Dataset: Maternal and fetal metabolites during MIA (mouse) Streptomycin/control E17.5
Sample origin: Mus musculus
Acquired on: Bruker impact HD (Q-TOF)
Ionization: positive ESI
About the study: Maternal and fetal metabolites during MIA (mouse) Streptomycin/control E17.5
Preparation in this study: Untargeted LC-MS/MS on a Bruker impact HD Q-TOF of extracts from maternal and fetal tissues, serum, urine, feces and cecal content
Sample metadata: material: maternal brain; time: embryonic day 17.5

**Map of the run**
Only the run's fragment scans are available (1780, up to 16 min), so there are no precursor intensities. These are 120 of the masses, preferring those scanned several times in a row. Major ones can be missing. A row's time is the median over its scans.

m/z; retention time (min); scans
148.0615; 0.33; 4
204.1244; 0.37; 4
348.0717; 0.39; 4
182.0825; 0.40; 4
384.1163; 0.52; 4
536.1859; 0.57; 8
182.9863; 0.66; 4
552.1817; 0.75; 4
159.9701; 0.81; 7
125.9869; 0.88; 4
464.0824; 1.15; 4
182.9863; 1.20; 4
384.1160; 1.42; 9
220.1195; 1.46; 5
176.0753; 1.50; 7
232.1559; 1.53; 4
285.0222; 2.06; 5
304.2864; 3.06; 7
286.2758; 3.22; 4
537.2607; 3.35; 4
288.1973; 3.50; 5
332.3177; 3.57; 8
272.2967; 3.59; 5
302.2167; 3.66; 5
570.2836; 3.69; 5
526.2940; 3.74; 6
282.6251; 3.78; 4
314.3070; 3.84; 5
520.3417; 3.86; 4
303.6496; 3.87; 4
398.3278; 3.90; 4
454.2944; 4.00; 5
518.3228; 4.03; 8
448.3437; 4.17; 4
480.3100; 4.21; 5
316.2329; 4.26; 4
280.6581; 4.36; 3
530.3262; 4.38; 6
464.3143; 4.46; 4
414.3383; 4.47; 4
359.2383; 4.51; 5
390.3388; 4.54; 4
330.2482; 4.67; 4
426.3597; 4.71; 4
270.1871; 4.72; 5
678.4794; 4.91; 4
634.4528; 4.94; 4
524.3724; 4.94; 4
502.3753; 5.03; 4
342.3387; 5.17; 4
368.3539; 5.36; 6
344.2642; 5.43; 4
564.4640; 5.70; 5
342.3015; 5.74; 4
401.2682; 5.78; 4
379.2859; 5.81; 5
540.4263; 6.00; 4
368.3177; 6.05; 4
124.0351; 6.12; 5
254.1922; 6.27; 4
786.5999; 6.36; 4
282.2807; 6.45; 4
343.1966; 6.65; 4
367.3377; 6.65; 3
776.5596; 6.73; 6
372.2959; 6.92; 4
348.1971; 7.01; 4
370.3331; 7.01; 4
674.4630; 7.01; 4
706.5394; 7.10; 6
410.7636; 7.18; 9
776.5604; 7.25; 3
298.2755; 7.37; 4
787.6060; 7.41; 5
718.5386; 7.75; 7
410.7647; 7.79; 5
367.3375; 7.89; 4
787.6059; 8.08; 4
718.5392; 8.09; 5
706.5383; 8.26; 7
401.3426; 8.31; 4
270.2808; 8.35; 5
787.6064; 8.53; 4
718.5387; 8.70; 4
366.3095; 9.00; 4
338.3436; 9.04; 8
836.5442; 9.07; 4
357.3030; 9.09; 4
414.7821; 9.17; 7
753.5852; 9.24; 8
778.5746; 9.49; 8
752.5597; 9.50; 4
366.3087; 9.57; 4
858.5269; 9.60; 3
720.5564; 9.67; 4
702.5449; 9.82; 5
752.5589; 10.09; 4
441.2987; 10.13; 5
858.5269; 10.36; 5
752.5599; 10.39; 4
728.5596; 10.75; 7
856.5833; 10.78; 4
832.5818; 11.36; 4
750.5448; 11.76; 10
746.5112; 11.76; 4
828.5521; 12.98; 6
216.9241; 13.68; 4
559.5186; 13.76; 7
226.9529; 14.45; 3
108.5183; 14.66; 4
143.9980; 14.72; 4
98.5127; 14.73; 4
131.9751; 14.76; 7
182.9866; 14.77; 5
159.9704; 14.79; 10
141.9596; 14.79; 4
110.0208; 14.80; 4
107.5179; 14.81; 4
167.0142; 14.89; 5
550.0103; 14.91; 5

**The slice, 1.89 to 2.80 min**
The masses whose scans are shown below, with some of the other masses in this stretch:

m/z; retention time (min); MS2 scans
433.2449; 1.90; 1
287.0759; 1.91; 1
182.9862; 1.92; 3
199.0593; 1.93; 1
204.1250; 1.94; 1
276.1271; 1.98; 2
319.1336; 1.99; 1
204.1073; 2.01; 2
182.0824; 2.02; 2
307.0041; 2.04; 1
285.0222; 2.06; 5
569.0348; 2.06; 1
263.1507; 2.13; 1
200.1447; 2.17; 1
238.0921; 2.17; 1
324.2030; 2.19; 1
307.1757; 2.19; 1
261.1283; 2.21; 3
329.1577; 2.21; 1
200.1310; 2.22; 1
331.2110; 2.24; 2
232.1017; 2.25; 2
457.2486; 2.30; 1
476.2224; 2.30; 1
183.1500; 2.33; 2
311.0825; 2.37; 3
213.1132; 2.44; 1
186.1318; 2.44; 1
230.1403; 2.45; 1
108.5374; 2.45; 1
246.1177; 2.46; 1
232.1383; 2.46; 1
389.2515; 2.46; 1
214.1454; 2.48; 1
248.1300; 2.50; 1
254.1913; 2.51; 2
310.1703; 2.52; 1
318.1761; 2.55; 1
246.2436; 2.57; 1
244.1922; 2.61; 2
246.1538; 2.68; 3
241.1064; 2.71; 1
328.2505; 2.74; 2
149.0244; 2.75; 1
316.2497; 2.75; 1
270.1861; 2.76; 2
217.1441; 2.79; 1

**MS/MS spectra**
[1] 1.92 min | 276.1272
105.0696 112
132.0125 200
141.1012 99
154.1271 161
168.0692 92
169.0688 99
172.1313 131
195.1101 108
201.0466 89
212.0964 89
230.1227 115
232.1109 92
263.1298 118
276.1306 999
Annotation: Neutral losses: CH2O2 to 230.1227. Small ions: 105.0696 C8H9+. No formula scored well. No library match.

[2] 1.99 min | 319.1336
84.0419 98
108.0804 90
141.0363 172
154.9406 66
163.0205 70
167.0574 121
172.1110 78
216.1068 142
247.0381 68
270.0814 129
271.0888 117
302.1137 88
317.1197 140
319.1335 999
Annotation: Small ions: 108.0804 C7H10N+. No formula scored well. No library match.

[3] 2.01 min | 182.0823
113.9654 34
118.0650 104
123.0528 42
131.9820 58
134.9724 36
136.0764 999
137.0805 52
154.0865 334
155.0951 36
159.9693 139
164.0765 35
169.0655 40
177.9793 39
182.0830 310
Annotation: Neutral losses: CO to 154.0865, CH2O2 to 136.0764. Tentative formulas, best first: C9H12NO3+, score 0.64. The first would be C9H11NO3 as [M+H]+. Under C9H12NO3+: fragments: 154.0865 C8H12NO2+, 136.0764 C8H10NO+, 118.0650 C8H8N+. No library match.

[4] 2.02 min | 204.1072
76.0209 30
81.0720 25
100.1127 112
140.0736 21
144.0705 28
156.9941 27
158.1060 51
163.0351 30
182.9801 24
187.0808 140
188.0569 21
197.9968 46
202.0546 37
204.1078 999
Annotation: Neutral losses: NH3 to 187.0808. Small ions: 100.1127 C6H14N+. No formula scored well. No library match.

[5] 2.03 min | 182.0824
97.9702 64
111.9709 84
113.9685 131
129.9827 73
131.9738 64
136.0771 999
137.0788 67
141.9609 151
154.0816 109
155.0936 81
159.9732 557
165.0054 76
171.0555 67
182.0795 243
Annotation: Tentative composition C9H12NO3+. This spectrum alone may not be enough to confirm it.

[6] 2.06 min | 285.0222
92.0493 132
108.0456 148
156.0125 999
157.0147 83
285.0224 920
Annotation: [M+H]+ of C10H9ClN4O2S; best candidate, uncertain: Sulfachloropyridazine, Nc1ccc(S(=O)(=O)Nc2ccc(Cl)nn2)cc1. Class: Benzene and substituted derivatives.
Candidates for C10H9ClN4O2S [M+H]+, with the chance of each: 0.61 Sulfachloropyridazine, Nc1ccc(S(=O)(=O)Nc2ccc(Cl)nn2)cc1; 0.04 Sulfaclozine, Nc1ccc(S(=O)(=O)Nc2cncc(Cl)n2)cc1; 0.35 other
Fragment ions: m/z 92.0493 C6H6N+; m/z 108.0456 C6H6NO+; m/z 156.0125 C6H6NO2S+; m/z 285.0224 C10H10ClN4O2S+ (precursor)

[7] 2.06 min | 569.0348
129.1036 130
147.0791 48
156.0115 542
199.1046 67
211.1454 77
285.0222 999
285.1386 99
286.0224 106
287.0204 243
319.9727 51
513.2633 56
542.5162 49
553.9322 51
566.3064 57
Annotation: Elutes with scan 6, and the two masses fit one molecule, C10H9ClN4O2S, as [M+H]+ there and [2M+H]+ here. [2M+H]+ of C10H9ClN4O2S; best candidate, uncertain: Sulfachloropyridazine, Nc1ccc(S(=O)(=O)Nc2ccc(Cl)nn2)cc1. Class: Benzene and substituted derivatives. This ion alone may not settle the call.

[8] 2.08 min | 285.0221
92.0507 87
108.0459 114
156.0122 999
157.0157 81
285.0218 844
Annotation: [M+H]+ of C10H9ClN4O2S; best candidate, uncertain: Sulfachloropyridazine, Nc1ccc(S(=O)(=O)Nc2ccc(Cl)nn2)cc1. Class: Benzene and substituted derivatives.
Candidates for C10H9ClN4O2S [M+H]+, with the chance of each: 0.60 Sulfachloropyridazine, Nc1ccc(S(=O)(=O)Nc2ccc(Cl)nn2)cc1; 0.04 Sulfaclozine, Nc1ccc(S(=O)(=O)Nc2cncc(Cl)n2)cc1; 0.36 other
Fragment ions: m/z 92.0507 C6H6N+; m/z 156.0122 C6H6NO2S+; m/z 285.0218 C10H10ClN4O2S+ (precursor)

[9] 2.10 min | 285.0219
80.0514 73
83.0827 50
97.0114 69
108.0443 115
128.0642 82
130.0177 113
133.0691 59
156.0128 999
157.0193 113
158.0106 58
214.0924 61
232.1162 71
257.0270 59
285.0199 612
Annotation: [M+H]+ of C10H9ClN4O2S, probably Sulfachloropyridazine, Nc1ccc(S(=O)(=O)Nc2ccc(Cl)nn2)cc1.

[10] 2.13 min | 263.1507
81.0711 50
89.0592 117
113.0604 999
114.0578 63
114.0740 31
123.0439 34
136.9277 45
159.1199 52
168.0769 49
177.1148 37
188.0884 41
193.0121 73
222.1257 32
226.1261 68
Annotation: Tentative composition C12H23O6+. This scan alone may not settle the call.
Fragment ions: m/z 89.0592 C4H9O2+; m/z 113.0604 C6H9O2+

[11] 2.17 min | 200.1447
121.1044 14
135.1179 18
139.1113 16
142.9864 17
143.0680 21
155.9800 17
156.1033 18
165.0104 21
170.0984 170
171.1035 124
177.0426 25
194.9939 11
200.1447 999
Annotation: Composition C14H18N+; not identified further. This scan alone may not settle the call.

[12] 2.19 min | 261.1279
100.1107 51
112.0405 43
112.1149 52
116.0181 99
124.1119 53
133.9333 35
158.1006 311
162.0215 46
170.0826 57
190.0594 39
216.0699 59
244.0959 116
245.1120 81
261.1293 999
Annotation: Neutral losses: C2H7N to 216.0699. Small ions: 124.1119 C8H14N+. No formula scored well. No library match.

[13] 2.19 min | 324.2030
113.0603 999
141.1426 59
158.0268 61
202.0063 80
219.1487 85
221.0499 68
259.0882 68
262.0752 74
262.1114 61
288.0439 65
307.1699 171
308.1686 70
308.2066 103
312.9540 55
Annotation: Small ions: 113.0603 C6H9O2+. Tentative formulas, best first: C14H30NO7+, score 0.08. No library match.

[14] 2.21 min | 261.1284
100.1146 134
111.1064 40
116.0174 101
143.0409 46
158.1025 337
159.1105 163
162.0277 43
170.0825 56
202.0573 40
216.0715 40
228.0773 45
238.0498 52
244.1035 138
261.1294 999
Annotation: Neutral losses: C2H7N to 216.0715. No formula scored well. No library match.

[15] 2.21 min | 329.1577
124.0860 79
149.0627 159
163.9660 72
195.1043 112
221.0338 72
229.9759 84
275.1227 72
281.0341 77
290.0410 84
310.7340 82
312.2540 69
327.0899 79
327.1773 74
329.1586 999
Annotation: No formula scored well. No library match.

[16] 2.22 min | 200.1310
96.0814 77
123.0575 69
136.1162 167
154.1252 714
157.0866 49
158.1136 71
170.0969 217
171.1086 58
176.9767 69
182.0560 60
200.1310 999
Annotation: Neutral losses: CH2O2 to 154.1252, CH2O2 + H2O to 136.1162. Small ions: 170.0969 C12H12N+. No formula scored well. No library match.

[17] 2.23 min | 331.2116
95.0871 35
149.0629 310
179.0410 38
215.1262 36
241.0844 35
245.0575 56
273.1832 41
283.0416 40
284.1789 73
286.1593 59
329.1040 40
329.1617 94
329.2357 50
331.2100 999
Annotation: No formula scored well. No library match.

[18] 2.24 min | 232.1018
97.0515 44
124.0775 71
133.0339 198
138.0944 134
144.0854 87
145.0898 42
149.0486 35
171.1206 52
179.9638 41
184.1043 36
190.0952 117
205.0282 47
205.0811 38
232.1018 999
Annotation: Tentative composition C10H18NO3S+. This scan alone may not settle the call.

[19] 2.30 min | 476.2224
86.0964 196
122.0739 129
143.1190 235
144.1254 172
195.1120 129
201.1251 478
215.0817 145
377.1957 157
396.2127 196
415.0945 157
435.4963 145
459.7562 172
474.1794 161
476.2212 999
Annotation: Small ions: 143.1190 C7H15N2O+, 86.0964 C5H12N+. Commonly read as 86.0964 (leucine or isoleucine immonium), though other structures fit. No formula scored well. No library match.

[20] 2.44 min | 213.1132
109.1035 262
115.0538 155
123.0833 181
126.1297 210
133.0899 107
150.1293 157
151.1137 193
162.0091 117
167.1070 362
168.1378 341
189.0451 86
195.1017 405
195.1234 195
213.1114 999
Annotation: Tentative composition C11H17O4+.

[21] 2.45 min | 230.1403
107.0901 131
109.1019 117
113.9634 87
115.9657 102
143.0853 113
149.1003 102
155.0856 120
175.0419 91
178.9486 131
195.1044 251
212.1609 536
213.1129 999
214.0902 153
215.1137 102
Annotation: Tentative composition C11H20NO4+. This scan alone may not settle the call.

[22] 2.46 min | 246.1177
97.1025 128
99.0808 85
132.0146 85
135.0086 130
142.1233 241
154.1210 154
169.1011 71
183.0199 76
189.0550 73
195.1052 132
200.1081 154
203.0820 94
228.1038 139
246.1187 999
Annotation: Small ions: 169.1011 C13H13+, 142.1233 C8H16NO+, 99.0808 C6H11O+. No formula scored well. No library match.

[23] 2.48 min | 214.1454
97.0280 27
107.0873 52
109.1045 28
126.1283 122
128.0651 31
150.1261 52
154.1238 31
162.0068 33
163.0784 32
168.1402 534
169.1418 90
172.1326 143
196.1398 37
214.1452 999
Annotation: Neutral losses: CH2O2 to 168.1402. Small ions: 154.1238 C9H16NO+, 126.1283 C8H16N+. No formula scored well. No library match.

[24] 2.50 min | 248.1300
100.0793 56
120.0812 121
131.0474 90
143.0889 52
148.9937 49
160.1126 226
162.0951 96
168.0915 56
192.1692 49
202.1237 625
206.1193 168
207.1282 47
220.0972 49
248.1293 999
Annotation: Tentative composition C14H18NO3+. This scan alone may not settle the call.
Fragment ions: m/z 120.0812 C8H10N+; m/z 160.1126 C11H14N+; m/z 202.1237 C13H16NO+; m/z 220.0972 C12H14NO3+; m/z 248.1293 C14H18NO3+ (precursor)

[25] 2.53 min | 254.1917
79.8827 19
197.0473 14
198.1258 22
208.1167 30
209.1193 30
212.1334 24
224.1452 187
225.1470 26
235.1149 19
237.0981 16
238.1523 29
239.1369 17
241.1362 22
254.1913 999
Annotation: Tentative composition C18H24N+. This scan alone may not settle the call.

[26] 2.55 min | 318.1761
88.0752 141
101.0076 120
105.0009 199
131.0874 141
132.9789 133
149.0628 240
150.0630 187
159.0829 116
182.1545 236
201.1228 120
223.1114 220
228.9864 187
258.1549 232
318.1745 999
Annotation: Neutral losses: C2H4O2 to 258.1549. Small ions: 88.0752 C4H10NO+. No formula scored well. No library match.

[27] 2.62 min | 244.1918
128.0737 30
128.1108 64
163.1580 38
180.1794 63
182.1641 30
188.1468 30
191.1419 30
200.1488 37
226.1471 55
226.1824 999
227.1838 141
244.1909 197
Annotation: Composition C13H26NO3+; not identified further. This scan alone may not settle the call.

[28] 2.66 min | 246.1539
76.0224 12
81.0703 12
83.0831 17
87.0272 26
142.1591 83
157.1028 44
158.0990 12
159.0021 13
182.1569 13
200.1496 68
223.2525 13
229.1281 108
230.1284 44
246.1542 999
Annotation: Tentative composition C12H24NO2S+. This scan alone may not settle the call.

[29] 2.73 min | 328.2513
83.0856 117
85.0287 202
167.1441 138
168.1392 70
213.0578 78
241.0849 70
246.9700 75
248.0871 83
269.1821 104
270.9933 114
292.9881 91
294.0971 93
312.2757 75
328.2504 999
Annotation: Small ions: 167.1441 C11H19O+, 85.0287 C4H5O2+, 83.0856 C6H11+. No formula scored well. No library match.

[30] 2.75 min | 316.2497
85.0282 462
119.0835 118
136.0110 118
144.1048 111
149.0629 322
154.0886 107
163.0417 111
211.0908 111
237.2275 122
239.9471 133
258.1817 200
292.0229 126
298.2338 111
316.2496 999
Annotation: Tentative composition C17H34NO4+. This scan alone may not settle the call.

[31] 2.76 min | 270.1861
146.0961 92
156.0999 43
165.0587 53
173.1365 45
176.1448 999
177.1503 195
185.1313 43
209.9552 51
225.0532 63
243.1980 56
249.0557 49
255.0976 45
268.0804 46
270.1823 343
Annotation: Likely formula C18H23NO ([M+H]+, ion C18H24NO+). This scan alone may not settle the call.
Fragment ions: m/z 146.0961 C10H12N+; m/z 176.1448 C12H18N+

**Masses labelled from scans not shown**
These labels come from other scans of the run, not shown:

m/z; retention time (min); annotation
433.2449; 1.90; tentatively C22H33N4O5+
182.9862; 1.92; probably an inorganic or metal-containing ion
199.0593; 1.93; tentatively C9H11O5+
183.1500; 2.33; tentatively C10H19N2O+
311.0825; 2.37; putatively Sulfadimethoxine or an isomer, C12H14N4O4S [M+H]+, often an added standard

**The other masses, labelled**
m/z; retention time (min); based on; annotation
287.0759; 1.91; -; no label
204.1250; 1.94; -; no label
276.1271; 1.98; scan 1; no label
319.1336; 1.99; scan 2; no label
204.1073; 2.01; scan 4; no label
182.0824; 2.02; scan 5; tentatively C9H12NO3+
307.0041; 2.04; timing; probably [M+Na]+ of the molecule that gives 285.0222 (likely Sulfachloropyridazine), often an added standard
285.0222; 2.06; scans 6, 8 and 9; likely Sulfachloropyridazine, C10H9ClN4O2S [M+H]+, often an added standard
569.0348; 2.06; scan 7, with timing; probably [2M+H]+ of the molecule that gives 285.0222 (likely Sulfachloropyridazine), often an added standard
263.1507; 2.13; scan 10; tentatively C12H23O6+
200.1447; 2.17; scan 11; probably C14H18N+
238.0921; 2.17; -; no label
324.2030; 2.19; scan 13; no label
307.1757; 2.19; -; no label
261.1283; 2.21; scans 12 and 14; no label
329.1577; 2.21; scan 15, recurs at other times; no label (perhaps background, or a peak's tail)
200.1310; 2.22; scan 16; no label
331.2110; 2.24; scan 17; no label
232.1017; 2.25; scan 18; tentatively C10H18NO3S+
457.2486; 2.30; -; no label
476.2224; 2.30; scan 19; no label
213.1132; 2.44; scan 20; tentatively C11H17O4+
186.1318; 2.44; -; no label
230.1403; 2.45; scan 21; tentatively C11H20NO4+
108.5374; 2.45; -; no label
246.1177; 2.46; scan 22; no label
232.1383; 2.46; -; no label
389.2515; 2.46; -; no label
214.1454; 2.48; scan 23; no label
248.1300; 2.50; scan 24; tentatively C14H18NO3+
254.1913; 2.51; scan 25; tentatively C18H24N+
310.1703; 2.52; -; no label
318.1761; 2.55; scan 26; no label
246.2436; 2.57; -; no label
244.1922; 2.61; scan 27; probably C13H26NO3+
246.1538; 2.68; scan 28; tentatively C12H24NO2S+
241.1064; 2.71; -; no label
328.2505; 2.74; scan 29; no label
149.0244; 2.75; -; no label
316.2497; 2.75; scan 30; tentatively C17H34NO4+
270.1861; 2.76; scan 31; probably C18H23NO [M+H]+
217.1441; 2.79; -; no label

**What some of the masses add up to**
- At 2.06 min, 3 masses probably come from one molecule, likely Sulfachloropyridazine (C10H9ClN4O2S), often an added standard: 285.0222 [M+H]+, 307.0041 [M+Na]+ and 569.0348 [2M+H]+.